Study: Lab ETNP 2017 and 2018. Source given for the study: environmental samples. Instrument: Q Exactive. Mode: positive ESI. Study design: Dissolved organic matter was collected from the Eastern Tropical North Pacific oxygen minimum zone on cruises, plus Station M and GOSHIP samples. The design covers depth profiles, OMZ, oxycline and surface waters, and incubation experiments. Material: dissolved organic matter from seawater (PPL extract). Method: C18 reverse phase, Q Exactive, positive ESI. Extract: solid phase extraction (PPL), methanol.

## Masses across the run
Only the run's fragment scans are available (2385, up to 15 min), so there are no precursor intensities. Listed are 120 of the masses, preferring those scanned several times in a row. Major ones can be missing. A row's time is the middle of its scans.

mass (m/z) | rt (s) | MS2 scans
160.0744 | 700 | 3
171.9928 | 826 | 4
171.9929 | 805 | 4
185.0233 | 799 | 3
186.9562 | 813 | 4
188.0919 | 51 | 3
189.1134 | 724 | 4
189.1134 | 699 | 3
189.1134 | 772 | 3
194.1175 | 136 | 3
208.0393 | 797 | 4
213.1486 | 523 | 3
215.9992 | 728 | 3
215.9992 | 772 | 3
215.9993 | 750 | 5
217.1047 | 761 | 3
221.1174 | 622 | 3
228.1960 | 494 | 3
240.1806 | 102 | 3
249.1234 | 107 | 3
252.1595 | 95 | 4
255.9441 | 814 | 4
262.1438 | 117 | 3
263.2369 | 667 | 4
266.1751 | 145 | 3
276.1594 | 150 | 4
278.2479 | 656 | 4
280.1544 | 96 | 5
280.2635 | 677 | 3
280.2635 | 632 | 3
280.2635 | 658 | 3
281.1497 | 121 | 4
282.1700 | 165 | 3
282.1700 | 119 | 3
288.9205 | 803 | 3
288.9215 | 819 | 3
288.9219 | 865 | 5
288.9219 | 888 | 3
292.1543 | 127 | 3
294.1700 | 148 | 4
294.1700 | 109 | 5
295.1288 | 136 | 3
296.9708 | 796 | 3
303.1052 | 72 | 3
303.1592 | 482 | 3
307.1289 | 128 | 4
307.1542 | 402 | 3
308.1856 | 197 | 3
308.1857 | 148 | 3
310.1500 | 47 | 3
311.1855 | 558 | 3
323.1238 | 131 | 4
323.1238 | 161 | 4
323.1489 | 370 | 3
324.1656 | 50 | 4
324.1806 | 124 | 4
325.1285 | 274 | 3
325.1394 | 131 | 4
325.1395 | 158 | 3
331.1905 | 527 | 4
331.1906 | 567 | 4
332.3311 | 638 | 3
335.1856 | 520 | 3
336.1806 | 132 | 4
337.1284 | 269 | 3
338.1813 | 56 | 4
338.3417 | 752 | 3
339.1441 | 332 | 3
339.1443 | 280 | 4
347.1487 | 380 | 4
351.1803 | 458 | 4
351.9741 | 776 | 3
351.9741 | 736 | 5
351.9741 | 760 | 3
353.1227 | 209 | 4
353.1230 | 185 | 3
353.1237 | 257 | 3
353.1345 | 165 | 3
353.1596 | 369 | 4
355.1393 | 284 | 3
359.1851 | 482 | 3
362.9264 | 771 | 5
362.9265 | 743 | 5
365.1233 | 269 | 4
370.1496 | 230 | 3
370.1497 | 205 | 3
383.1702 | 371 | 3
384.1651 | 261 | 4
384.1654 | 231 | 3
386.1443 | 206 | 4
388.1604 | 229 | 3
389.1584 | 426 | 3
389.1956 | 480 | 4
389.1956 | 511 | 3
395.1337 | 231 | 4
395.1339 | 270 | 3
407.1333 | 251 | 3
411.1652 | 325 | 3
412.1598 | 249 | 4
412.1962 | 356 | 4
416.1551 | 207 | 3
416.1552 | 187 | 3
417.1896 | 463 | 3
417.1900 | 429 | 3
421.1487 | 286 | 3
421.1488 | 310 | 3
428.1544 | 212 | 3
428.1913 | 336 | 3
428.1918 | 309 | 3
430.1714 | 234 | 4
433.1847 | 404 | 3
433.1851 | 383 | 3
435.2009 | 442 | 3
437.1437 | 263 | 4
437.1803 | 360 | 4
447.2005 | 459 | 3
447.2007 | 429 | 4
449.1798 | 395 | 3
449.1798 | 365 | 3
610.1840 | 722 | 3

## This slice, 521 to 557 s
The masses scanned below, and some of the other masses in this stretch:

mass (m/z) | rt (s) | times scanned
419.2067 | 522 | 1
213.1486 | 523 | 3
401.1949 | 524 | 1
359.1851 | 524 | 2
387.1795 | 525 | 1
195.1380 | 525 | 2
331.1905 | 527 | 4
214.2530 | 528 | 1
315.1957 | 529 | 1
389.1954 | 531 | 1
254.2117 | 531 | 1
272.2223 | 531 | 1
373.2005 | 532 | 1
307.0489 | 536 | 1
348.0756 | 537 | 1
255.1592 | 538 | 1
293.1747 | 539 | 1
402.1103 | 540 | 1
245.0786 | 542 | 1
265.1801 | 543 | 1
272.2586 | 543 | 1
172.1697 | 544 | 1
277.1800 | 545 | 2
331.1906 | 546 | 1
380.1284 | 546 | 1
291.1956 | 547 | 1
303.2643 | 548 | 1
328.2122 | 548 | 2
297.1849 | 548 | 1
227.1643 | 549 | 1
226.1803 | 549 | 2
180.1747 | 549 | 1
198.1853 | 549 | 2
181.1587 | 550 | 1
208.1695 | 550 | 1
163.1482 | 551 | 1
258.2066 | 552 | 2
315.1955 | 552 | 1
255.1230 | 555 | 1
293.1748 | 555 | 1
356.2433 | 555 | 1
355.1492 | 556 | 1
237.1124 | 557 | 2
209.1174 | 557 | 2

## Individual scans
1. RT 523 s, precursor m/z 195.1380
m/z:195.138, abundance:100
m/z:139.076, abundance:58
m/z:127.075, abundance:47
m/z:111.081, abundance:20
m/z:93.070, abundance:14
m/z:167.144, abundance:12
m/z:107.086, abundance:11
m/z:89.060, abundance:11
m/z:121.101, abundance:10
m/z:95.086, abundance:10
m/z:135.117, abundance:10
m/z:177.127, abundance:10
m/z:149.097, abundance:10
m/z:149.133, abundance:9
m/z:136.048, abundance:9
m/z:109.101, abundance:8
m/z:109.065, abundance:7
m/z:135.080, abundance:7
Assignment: The ion is C12H19O2+.
Fragment ions: 93.070 C7H9+; 95.086 C7H11+; 107.086 C8H11+ (loss of C4H8O2); 109.065 C7H9O+ (loss of C5H10O); 109.101 C8H13+ (loss of C4H6O2); 111.081 C7H11O+ (loss of C5H8O); 121.101 C9H13+ (loss of C3H6O2); 127.075 C7H11O2+ (loss of C5H8); 135.080 C9H11O+ (loss of C3H8O); 135.117 C10H15+ (loss of C2H4O2); 139.076 C8H11O2+ (loss of C4H8); 149.097 C10H13O+ (loss of C2H6O); 149.133 C11H17+ (loss of CH2O2); 167.144 C11H19O+ (loss of CO); 177.127 C12H17O+ (loss of H2O); 195.138 C12H19O2+ (precursor)

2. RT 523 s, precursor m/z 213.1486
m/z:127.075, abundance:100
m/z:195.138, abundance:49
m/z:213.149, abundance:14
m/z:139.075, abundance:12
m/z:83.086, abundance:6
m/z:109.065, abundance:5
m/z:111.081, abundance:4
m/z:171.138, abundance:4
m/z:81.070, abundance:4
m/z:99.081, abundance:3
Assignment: The ion is C12H21O3+.
Fragment ions: 83.086 C6H11+; 109.065 C7H9O+; 111.081 C7H11O+; 127.075 C7H11O2+ (loss of C5H10O); 139.075 C8H11O2+ (loss of C4H10O); 195.138 C12H19O2+ (loss of H2O); 213.149 C12H21O3+ (precursor)

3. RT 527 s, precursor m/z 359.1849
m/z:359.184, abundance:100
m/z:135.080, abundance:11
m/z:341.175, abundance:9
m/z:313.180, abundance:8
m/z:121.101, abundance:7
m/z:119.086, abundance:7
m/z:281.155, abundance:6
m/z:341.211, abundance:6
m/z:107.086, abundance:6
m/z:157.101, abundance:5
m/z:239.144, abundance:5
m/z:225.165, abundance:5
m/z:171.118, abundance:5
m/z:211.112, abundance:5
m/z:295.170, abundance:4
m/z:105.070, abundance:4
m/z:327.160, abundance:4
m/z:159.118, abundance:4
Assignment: The ion is C21H27O5+.
Fragment ions: 105.070 C8H9+; 107.086 C8H11+; 119.086 C9H11+; 121.101 C9H13+; 135.080 C9H11O+; 157.101 C12H13+; 159.118 C12H15+; 211.112 C15H15O+; 239.144 C17H19O+; 281.155 C19H21O2+ (loss of C2H6O3); 295.170 C20H23O2+ (loss of CH2O2 + H2O); 313.180 C20H25O3+ (loss of CH2O2); 327.160 C20H23O4+ (loss of CH4O); 341.175 C21H25O4+ (loss of H2O); 359.184 C21H27O5+ (precursor)

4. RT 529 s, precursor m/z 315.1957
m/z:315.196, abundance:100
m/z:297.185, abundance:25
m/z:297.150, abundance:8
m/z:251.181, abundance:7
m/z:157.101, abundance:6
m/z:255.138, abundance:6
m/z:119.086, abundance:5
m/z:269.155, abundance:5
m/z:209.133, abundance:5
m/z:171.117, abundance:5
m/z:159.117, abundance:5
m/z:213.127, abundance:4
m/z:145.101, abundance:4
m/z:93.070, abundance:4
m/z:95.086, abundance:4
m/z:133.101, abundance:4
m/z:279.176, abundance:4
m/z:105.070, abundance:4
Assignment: The ion is C20H27O3+.
Fragment ions: 93.070 C7H9+; 95.086 C7H11+; 105.070 C8H9+; 119.086 C9H11+; 133.101 C10H13+; 145.101 C11H13+; 157.101 C12H13+; 159.117 C12H15+; 171.117 C13H15+; 209.133 C16H17+; 213.127 C15H17O+; 255.138 C17H19O2+ (loss of C3H8O); 269.155 C18H21O2+ (loss of C2H6O); 297.185 C20H25O2+ (loss of H2O); 315.196 C20H27O3+ (precursor)

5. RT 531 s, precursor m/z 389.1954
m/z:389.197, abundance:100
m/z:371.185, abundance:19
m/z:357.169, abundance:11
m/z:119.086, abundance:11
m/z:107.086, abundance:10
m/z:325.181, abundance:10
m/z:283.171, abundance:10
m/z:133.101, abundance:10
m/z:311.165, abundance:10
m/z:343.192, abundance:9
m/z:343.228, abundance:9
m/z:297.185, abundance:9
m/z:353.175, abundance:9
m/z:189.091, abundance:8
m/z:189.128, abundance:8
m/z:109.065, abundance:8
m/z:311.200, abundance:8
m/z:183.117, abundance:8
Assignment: The ion is C22H29O6+.
Fragment ions: 107.086 C8H11+; 109.065 C7H9O+; 119.086 C9H11+; 133.101 C10H13+; 183.117 C14H15+; 189.091 C12H13O2+; 189.128 C13H17O+; 297.185 C20H25O2+ (loss of C2H4O4); 311.165 C20H23O3+ (loss of C2H6O3); 311.200 C21H27O2+ (loss of CH2O4); 325.181 C21H25O3+ (loss of CH2O2 + H2O); 343.192 C21H27O4+ (loss of CH2O2); 353.175 C22H25O4+ (loss of 2 H2O); 357.169 C21H25O5+ (loss of CH4O); 371.185 C22H27O5+ (loss of H2O); 389.197 C22H29O6+ (precursor)

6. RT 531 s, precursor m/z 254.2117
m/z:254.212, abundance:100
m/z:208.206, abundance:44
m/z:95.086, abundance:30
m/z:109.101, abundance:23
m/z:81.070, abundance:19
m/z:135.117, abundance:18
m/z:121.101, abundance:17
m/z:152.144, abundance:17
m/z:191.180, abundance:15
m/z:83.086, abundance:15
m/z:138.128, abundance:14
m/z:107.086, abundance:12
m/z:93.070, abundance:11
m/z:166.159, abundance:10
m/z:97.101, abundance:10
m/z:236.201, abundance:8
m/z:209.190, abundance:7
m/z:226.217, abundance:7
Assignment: The ion is C15H28NO2+.
Fragment ions: 81.070 C6H9+; 83.086 C6H11+; 93.070 C7H9+; 95.086 C7H11+; 97.101 C7H13+; 107.086 C8H11+; 109.101 C8H13+; 121.101 C9H13+; 135.117 C10H15+; 138.128 C9H16N+; 152.144 C10H18N+; 166.159 C11H20N+ (loss of C4H8O2); 191.180 C14H23+ (loss of CH5NO2); 208.206 C14H26N+ (loss of CH2O2); 209.190 C14H25O+ (loss of CH3NO); 226.217 C14H28NO+ (loss of CO); 236.201 C15H26NO+ (loss of H2O); 254.212 C15H28NO2+ (precursor)

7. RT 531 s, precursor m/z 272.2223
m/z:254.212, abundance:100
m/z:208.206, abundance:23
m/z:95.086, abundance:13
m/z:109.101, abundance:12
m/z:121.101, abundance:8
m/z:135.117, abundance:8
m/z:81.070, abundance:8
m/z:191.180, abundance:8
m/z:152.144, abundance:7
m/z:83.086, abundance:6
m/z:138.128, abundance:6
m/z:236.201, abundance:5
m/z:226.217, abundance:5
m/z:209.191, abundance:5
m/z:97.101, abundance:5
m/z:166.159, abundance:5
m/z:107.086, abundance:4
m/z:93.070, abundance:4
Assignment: C15H30NO3+; most likely C15H29NO3 as [M+H]+. No structure assigned.
Ranked candidates for C15H29NO3 [M+H]+: 15-amino-15-oxopentadecanoic acid, NC(=O)CCCCCCCCCCCCCC(=O)O (in silico): 16%; other: 84%
Fragment ions: 81.070 C6H9+; 83.086 C6H11+; 93.070 C7H9+; 95.086 C7H11+; 97.101 C7H13+; 107.086 C8H11+; 109.101 C8H13+; 121.101 C9H13+; 135.117 C10H15+; 138.128 C9H16N+; 152.144 C10H18N+; 166.159 C11H20N+; 191.180 C14H23+; 208.206 C14H26N+ (loss of CH2O2 + H2O); 209.191 C14H25O+ (loss of CH5NO2); 226.217 C14H28NO+ (loss of CH2O2); 236.201 C15H26NO+ (loss of 2 H2O); 254.212 C15H28NO2+ (loss of H2O)

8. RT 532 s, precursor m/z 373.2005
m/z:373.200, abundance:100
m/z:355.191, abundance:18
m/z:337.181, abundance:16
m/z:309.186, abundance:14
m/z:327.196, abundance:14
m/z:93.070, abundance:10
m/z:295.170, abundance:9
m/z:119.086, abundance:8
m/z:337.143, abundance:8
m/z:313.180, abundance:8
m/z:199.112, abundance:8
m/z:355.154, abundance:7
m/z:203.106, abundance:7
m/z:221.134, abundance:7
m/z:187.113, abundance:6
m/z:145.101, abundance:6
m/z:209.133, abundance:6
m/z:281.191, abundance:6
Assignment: The ion is C22H29O5+.
Fragment ions: 93.070 C7H9+; 119.086 C9H11+; 145.101 C11H13+; 187.113 C13H15O+; 199.112 C14H15O+; 203.106 C13H15O2+; 209.133 C16H17+; 281.191 C20H25O+ (loss of C2H4O4); 295.170 C20H23O2+ (loss of C2H6O3); 313.180 C20H25O3+ (loss of C2H4O2); 327.196 C21H27O3+ (loss of CH2O2); 337.181 C22H25O3+ (loss of 2 H2O); 355.191 C22H27O4+ (loss of H2O); 373.200 C22H29O5+ (precursor)

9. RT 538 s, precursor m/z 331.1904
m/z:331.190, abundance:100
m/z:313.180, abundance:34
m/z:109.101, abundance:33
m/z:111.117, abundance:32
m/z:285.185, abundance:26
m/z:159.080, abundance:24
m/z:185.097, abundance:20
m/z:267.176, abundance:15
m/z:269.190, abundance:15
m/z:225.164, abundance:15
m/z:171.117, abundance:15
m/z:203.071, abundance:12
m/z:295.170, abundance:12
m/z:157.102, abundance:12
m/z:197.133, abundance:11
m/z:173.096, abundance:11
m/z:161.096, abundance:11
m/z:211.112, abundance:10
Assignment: The ion is C20H27O4+.
Fragment ions: 109.101 C8H13+; 111.117 C8H15+; 157.102 C12H13+; 159.080 C11H11O+; 161.096 C11H13O+; 171.117 C13H15+; 173.096 C12H13O+; 185.097 C13H13O+; 197.133 C15H17+; 203.071 C12H11O3+; 211.112 C15H15O+; 225.164 C17H21+; 269.190 C19H25O+ (loss of CH2O3); 285.185 C19H25O2+ (loss of CH2O2); 295.170 C20H23O2+ (loss of 2 H2O); 313.180 C20H25O3+ (loss of H2O); 331.190 C20H27O4+ (precursor)

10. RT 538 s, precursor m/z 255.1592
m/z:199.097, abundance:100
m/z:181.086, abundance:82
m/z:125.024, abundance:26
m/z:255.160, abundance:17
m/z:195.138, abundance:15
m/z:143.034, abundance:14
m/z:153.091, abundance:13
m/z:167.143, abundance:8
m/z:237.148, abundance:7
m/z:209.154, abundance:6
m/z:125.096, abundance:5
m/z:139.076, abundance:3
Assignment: The ion is C14H23O4+.
Fragment ions: 125.024 C6H5O3+; 125.096 C8H13O+; 143.034 C6H7O4+; 153.091 C9H13O2+; 167.143 C11H19O+ (loss of C3H4O3); 181.086 C10H13O3+ (loss of C4H10O); 195.138 C12H19O2+ (loss of C2H4O2); 199.097 C10H15O4+ (loss of C4H8); 209.154 C13H21O2+ (loss of CH2O2); 255.160 C14H23O4+ (precursor)

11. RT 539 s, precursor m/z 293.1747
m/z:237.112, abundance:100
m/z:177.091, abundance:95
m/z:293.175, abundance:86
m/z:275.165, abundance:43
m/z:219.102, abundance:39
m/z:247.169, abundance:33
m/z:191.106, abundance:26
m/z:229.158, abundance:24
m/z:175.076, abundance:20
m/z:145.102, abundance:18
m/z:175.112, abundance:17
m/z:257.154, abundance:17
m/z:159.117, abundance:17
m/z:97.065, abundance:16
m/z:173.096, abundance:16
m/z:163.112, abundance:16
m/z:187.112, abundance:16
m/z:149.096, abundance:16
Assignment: The ion is C17H25O4+.
Fragment ions: 97.065 C6H9O+; 145.102 C11H13+; 149.096 C10H13O+; 159.117 C12H15+; 163.112 C11H15O+; 173.096 C12H13O+; 175.076 C11H11O2+; 175.112 C12H15O+; 177.091 C11H13O2+; 187.112 C13H15O+; 191.106 C12H15O2+; 219.102 C13H15O3+ (loss of C4H10O); 229.158 C16H21O+ (loss of CH2O2 + H2O); 237.112 C13H17O4+ (loss of C4H8); 247.169 C16H23O2+ (loss of CH2O2); 257.154 C17H21O2+ (loss of 2 H2O); 275.165 C17H23O3+ (loss of H2O); 293.175 C17H25O4+ (precursor)

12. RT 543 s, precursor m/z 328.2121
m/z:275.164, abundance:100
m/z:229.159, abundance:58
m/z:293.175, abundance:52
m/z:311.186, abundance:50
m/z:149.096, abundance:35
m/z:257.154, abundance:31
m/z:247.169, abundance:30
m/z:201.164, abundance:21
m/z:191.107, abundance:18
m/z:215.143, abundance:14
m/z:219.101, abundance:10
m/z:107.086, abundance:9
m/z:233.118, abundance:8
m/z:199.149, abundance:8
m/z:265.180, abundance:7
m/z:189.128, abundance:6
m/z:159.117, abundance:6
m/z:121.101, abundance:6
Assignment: C17H30NO5+; most likely C17H26O5 as [M+NH4]+. No structure assigned.
Fragment ions: 107.086 C8H11+; 121.101 C9H13+; 149.096 C10H13O+; 159.117 C12H15+; 199.149 C15H19+; 201.164 C15H21+; 215.143 C15H19O+; 229.159 C16H21O+; 233.118 C14H17O3+; 247.169 C16H23O2+; 257.154 C17H21O2+; 265.180 C16H25O3+ (loss of CH5NO2); 275.164 C17H23O3+ (loss of 2 H2O + NH3); 293.175 C17H25O4+ (loss of H2O + NH3); 311.186 C17H27O5+ (loss of NH3)

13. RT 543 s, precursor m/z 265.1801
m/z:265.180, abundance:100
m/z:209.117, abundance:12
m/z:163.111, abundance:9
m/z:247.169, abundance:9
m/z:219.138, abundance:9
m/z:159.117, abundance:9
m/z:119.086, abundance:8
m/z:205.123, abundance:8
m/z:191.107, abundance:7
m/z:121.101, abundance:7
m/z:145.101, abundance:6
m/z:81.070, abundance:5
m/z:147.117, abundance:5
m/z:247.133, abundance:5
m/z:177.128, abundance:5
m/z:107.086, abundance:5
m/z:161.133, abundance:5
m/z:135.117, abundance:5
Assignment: Tentative composition C16H25O3+.
Fragment ions: 81.070 C6H9+; 107.086 C8H11+; 119.086 C9H11+; 121.101 C9H13+; 135.117 C10H15+; 145.101 C11H13+; 147.117 C11H15+; 159.117 C12H15+; 161.133 C12H17+; 163.111 C11H15O+; 177.128 C12H17O+ (loss of C4H8O2); 191.107 C12H15O2+ (loss of C4H10O); 205.123 C13H17O2+ (loss of C3H8O); 209.117 C12H17O3+ (loss of C4H8); 219.138 C14H19O2+ (loss of C2H6O); 247.169 C16H23O2+ (loss of H2O); 265.180 C16H25O3+ (precursor)

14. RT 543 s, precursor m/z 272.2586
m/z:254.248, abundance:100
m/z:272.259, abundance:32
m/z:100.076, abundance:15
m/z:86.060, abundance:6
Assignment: C16H34NO2+; most likely C16H33NO2 as [M+H]+. No structure assigned.
Ranked candidates for C16H33NO2 [M+H]+: CCCCCCCCCCCCN1CCOC(O)C1 (in silico): 11%; other: 89%
Fragment ions: 86.060 C4H8NO+; 100.076 C5H10NO+; 254.248 C16H32NO+ (loss of H2O); 272.259 C16H34NO2+ (precursor)

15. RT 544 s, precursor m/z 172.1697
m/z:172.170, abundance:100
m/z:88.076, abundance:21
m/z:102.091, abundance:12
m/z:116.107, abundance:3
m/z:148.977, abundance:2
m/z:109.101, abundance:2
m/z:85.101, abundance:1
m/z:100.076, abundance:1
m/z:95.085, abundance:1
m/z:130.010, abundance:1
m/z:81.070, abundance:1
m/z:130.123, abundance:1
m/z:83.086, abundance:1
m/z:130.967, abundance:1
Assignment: C10H22NO+; most likely C10H21NO as [M+H]+. No structure assigned.
Ranked candidates for C10H21NO [M+H]+: Decanamide, CCCCCCCCCC(N)=O: 12%; N,N-Dimethyloctanamide, CCCCCCCC(=O)N(C)C: 7%; other: 81%
Fragment ions: 85.101 C6H13+ (loss of C4H9NO); 88.076 C4H10NO+ (loss of C6H12); 100.076 C5H10NO+ (loss of C5H12); 102.091 C5H12NO+ (loss of C5H10); 109.101 C8H13+; 116.107 C6H14NO+ (loss of C4H8); 172.170 C10H22NO+ (precursor)

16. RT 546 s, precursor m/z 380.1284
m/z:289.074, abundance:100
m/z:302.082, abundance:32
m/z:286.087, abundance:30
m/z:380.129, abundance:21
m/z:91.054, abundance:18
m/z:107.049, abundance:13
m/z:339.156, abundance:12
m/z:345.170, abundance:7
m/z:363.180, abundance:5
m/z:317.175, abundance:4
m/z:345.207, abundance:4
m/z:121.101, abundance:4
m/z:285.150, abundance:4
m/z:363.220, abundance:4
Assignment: Tentative composition C25H18NO3+.
Fragment ions: 91.054 C7H7+; 107.049 C7H7O+; 286.087 C19H12NO2+ (loss of C6H6O); 289.074 C18H11NO3+•; 302.082 C19H12NO3+ (loss of C6H6); 380.129 C25H18NO3+ (precursor)

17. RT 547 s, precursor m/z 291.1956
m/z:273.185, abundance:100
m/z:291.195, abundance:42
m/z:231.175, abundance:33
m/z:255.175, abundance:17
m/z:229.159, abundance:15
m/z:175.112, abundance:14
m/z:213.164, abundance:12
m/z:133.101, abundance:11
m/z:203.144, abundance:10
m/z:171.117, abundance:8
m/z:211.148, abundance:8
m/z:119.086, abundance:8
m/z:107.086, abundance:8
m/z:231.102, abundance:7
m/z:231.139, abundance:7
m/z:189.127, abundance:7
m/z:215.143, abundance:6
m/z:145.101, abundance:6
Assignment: C18H27O3+; most likely C18H26O3 as [M+H]+. No structure assigned.
Fragment ions: 107.086 C8H11+; 119.086 C9H11+; 133.101 C10H13+; 145.101 C11H13+; 171.117 C13H15+; 175.112 C12H15O+; 189.127 C13H17O+; 203.144 C14H19O+ (loss of C4H8O2); 211.148 C16H19+; 213.164 C16H21+ (loss of C2H6O3); 215.143 C15H19O+ (loss of C3H8O2); 229.159 C16H21O+ (loss of C2H6O2); 231.175 C16H23O+ (loss of C2H4O2); 255.175 C18H23O+ (loss of 2 H2O); 273.185 C18H25O2+ (loss of H2O); 291.195 C18H27O3+ (precursor)

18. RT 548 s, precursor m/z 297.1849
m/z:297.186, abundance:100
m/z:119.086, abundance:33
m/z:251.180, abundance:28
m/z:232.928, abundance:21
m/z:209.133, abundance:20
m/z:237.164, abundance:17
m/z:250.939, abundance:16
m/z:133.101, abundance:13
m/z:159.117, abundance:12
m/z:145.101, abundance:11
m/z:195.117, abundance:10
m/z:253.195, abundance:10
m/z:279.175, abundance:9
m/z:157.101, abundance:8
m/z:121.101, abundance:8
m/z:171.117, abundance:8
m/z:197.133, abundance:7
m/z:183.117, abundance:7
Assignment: The ion is C20H25O2+.
Fragment ions: 119.086 C9H11+; 121.101 C9H13+; 133.101 C10H13+; 145.101 C11H13+; 157.101 C12H13+; 159.117 C12H15+; 171.117 C13H15+; 183.117 C14H15+; 195.117 C15H15+; 197.133 C15H17+; 209.133 C16H17+ (loss of C4H8O2); 237.164 C18H21+ (loss of C2H4O2); 251.180 C19H23+ (loss of CH2O2); 253.195 C19H25+ (loss of CO2); 279.175 C20H23O+ (loss of H2O); 297.186 C20H25O2+ (precursor)

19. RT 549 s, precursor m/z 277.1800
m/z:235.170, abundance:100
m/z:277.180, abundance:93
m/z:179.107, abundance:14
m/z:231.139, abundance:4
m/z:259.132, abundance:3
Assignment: The ion is C17H25O3+.
Fragment ions: 179.107 C11H15O2+ (loss of C6H10O); 235.170 C15H23O2+ (loss of C2H2O); 277.180 C17H25O3+ (precursor)

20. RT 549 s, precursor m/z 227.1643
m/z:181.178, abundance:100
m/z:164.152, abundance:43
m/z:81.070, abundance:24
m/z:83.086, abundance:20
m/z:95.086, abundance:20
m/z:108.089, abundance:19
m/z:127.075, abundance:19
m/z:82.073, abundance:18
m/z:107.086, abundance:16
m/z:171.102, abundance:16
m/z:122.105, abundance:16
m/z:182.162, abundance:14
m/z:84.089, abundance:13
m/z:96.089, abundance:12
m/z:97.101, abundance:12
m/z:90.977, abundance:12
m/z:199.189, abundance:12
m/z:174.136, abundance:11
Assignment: C13H23O3+; most likely C13H22O3 as [M+H]+. No structure assigned.

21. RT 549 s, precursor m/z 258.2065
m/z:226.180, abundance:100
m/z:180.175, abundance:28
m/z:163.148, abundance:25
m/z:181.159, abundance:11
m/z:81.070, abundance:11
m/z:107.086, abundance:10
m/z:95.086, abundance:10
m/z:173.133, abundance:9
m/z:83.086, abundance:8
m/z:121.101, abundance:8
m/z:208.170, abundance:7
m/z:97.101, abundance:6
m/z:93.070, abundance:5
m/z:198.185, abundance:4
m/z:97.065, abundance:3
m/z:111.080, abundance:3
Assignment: C14H28NO3+; most likely C14H27NO3 as [M+H]+. No structure assigned. Likely class: Fatty Acyls.
Ranked candidates for C14H27NO3 [M+H]+: COC(=O)CCCCCCCCCCCC(N)=O (in silico): 9%; 14-amino-14-oxotetradecanoic acid, NC(=O)CCCCCCCCCCCCC(=O)O (in silico): 3%; other: 88%
Fragment ions: 81.070 C6H9+; 83.086 C6H11+; 93.070 C7H9+; 95.086 C7H11+; 97.101 C7H13+; 107.086 C8H11+; 121.101 C9H13+; 163.148 C12H19+; 173.133 C13H17+; 180.175 C12H22N+ (loss of C2H6O3); 181.159 C12H21O+ (loss of C2H7NO2); 198.185 C12H24NO+ (loss of C2H4O2); 208.170 C13H22NO+; 226.180 C13H24NO2+ (loss of CH4O)

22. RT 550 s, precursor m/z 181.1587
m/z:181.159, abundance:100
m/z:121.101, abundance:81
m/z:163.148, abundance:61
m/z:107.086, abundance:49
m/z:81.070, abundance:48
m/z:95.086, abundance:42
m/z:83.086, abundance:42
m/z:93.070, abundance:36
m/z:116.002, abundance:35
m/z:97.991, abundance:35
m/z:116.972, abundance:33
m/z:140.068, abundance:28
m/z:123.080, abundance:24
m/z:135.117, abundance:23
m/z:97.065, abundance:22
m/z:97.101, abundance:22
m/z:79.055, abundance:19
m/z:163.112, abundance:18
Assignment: The ion is C12H21O+.
Fragment ions: 79.055 C6H7+; 81.070 C6H9+; 83.086 C6H11+ (loss of C6H10O); 93.070 C7H9+ (loss of C5H12O); 95.086 C7H11+ (loss of C5H10O); 97.065 C6H9O+ (loss of C6H12); 97.101 C7H13+ (loss of C5H8O); 107.086 C8H11+ (loss of C4H10O); 121.101 C9H13+ (loss of C3H8O); 123.080 C8H11O+ (loss of C4H10); 135.117 C10H15+ (loss of C2H6O); 163.148 C12H19+ (loss of H2O); 181.159 C12H21O+ (precursor)

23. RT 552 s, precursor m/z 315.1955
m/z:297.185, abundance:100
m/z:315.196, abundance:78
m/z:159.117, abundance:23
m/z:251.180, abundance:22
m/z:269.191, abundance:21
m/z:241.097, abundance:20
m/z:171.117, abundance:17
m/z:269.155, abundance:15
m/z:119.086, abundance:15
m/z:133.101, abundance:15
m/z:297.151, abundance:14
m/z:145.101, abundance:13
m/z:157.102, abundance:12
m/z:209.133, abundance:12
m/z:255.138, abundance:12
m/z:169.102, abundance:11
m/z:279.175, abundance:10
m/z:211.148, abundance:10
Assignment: The ion is C20H27O3+.
Fragment ions: 119.086 C9H11+; 133.101 C10H13+; 145.101 C11H13+; 157.102 C12H13+; 159.117 C12H15+; 169.102 C13H13+; 171.117 C13H15+; 209.133 C16H17+; 211.148 C16H19+; 251.180 C19H23+ (loss of CH2O2 + H2O); 255.138 C17H19O2+ (loss of C3H8O); 269.191 C19H25O+ (loss of CH2O2); 279.175 C20H23O+ (loss of 2 H2O); 297.185 C20H25O2+ (loss of H2O); 315.196 C20H27O3+ (precursor)

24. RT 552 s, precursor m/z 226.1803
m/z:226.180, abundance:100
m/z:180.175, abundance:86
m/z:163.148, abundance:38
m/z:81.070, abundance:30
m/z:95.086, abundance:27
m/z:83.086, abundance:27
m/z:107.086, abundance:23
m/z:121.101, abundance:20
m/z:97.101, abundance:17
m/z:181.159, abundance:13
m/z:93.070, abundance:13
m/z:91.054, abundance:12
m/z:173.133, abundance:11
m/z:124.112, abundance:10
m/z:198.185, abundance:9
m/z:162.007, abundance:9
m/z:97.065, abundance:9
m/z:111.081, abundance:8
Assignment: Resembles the [M+H-H2O]+ spectrum of Brassylic acid (O=C(O)CCCCCCCCCCCC(=O)O, m/z 227.1642); the precursor differs by +HN -O. That gives C13H24NO2+. Suggests O replaced by NH (such as acid to amide). The link is tentative.
Fragment ions: 81.070 C6H9+; 83.086 C6H11+; 91.054 C7H7+; 93.070 C7H9+; 95.086 C7H11+; 97.065 C6H9O+; 97.101 C7H13+; 107.086 C8H11+; 111.081 C7H11O+; 121.101 C9H13+; 124.112 C8H14N+; 163.148 C12H19+ (loss of CH5NO2); 173.133 C13H17+ (loss of 2 H2O + NH3); 180.175 C12H22N+ (loss of CH2O2); 181.159 C12H21O+ (loss of CH3NO); 226.180 C13H24NO2+ (precursor)

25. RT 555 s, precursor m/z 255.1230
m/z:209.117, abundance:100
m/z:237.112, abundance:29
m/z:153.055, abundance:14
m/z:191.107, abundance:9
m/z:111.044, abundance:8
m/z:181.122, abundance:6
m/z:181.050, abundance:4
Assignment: The ion is C13H19O5+.
Fragment ions: 111.044 C6H7O2+; 153.055 C8H9O3+; 181.122 C11H17O2+ (loss of C2H2O3); 191.107 C12H15O2+ (loss of CH2O2 + H2O); 209.117 C12H17O3+ (loss of CH2O2); 237.112 C13H17O4+ (loss of H2O)

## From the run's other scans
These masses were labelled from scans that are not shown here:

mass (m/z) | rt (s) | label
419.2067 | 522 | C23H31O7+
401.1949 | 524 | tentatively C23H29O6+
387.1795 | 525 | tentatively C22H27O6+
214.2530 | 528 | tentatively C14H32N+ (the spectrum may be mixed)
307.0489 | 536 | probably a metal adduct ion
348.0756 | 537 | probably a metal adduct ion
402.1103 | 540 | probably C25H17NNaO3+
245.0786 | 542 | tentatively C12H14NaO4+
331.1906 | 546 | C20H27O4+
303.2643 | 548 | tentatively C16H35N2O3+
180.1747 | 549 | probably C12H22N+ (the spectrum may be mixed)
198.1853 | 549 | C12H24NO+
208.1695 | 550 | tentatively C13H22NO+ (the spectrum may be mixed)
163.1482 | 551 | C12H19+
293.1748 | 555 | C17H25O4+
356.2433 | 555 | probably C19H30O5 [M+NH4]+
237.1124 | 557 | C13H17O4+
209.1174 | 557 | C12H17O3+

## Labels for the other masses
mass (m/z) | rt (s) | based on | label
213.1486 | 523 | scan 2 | C12H21O3+
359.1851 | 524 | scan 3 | C21H27O5+
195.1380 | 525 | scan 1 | C12H19O2+
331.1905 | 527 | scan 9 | C20H27O4+
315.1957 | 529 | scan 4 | C20H27O3+
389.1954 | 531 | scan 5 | C22H29O6+
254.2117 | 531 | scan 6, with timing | probably [M+H-H2O]+ of the molecule that gives 272.2223 (C15H29NO3)
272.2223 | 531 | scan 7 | probably C15H29NO3 [M+H]+
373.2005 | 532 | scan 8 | C22H29O5+
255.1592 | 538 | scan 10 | C14H23O4+
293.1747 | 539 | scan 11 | C17H25O4+
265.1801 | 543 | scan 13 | tentatively C16H25O3+
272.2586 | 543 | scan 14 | probably C16H33NO2 [M+H]+
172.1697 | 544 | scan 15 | probably C10H21NO [M+H]+
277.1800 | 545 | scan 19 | C17H25O3+
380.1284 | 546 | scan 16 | tentatively C25H18NO3+
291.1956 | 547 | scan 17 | probably C18H26O3 [M+H]+
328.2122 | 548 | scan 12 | probably C17H26O5 [M+NH4]+
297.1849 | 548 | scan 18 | C20H25O2+
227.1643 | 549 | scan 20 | probably C13H22O3 [M+H]+
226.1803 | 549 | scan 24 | C13H24NO2+
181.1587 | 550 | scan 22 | C12H21O+
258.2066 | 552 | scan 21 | probably C14H27NO3 [M+H]+
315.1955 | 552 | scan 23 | C20H27O3+
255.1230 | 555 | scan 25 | C13H19O5+
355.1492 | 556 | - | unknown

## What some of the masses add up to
- At 531 s, 2 masses probably come from one molecule, C15H29NO3: 272.2223 [M+H]+ and 254.2117 [M+H-H2O]+.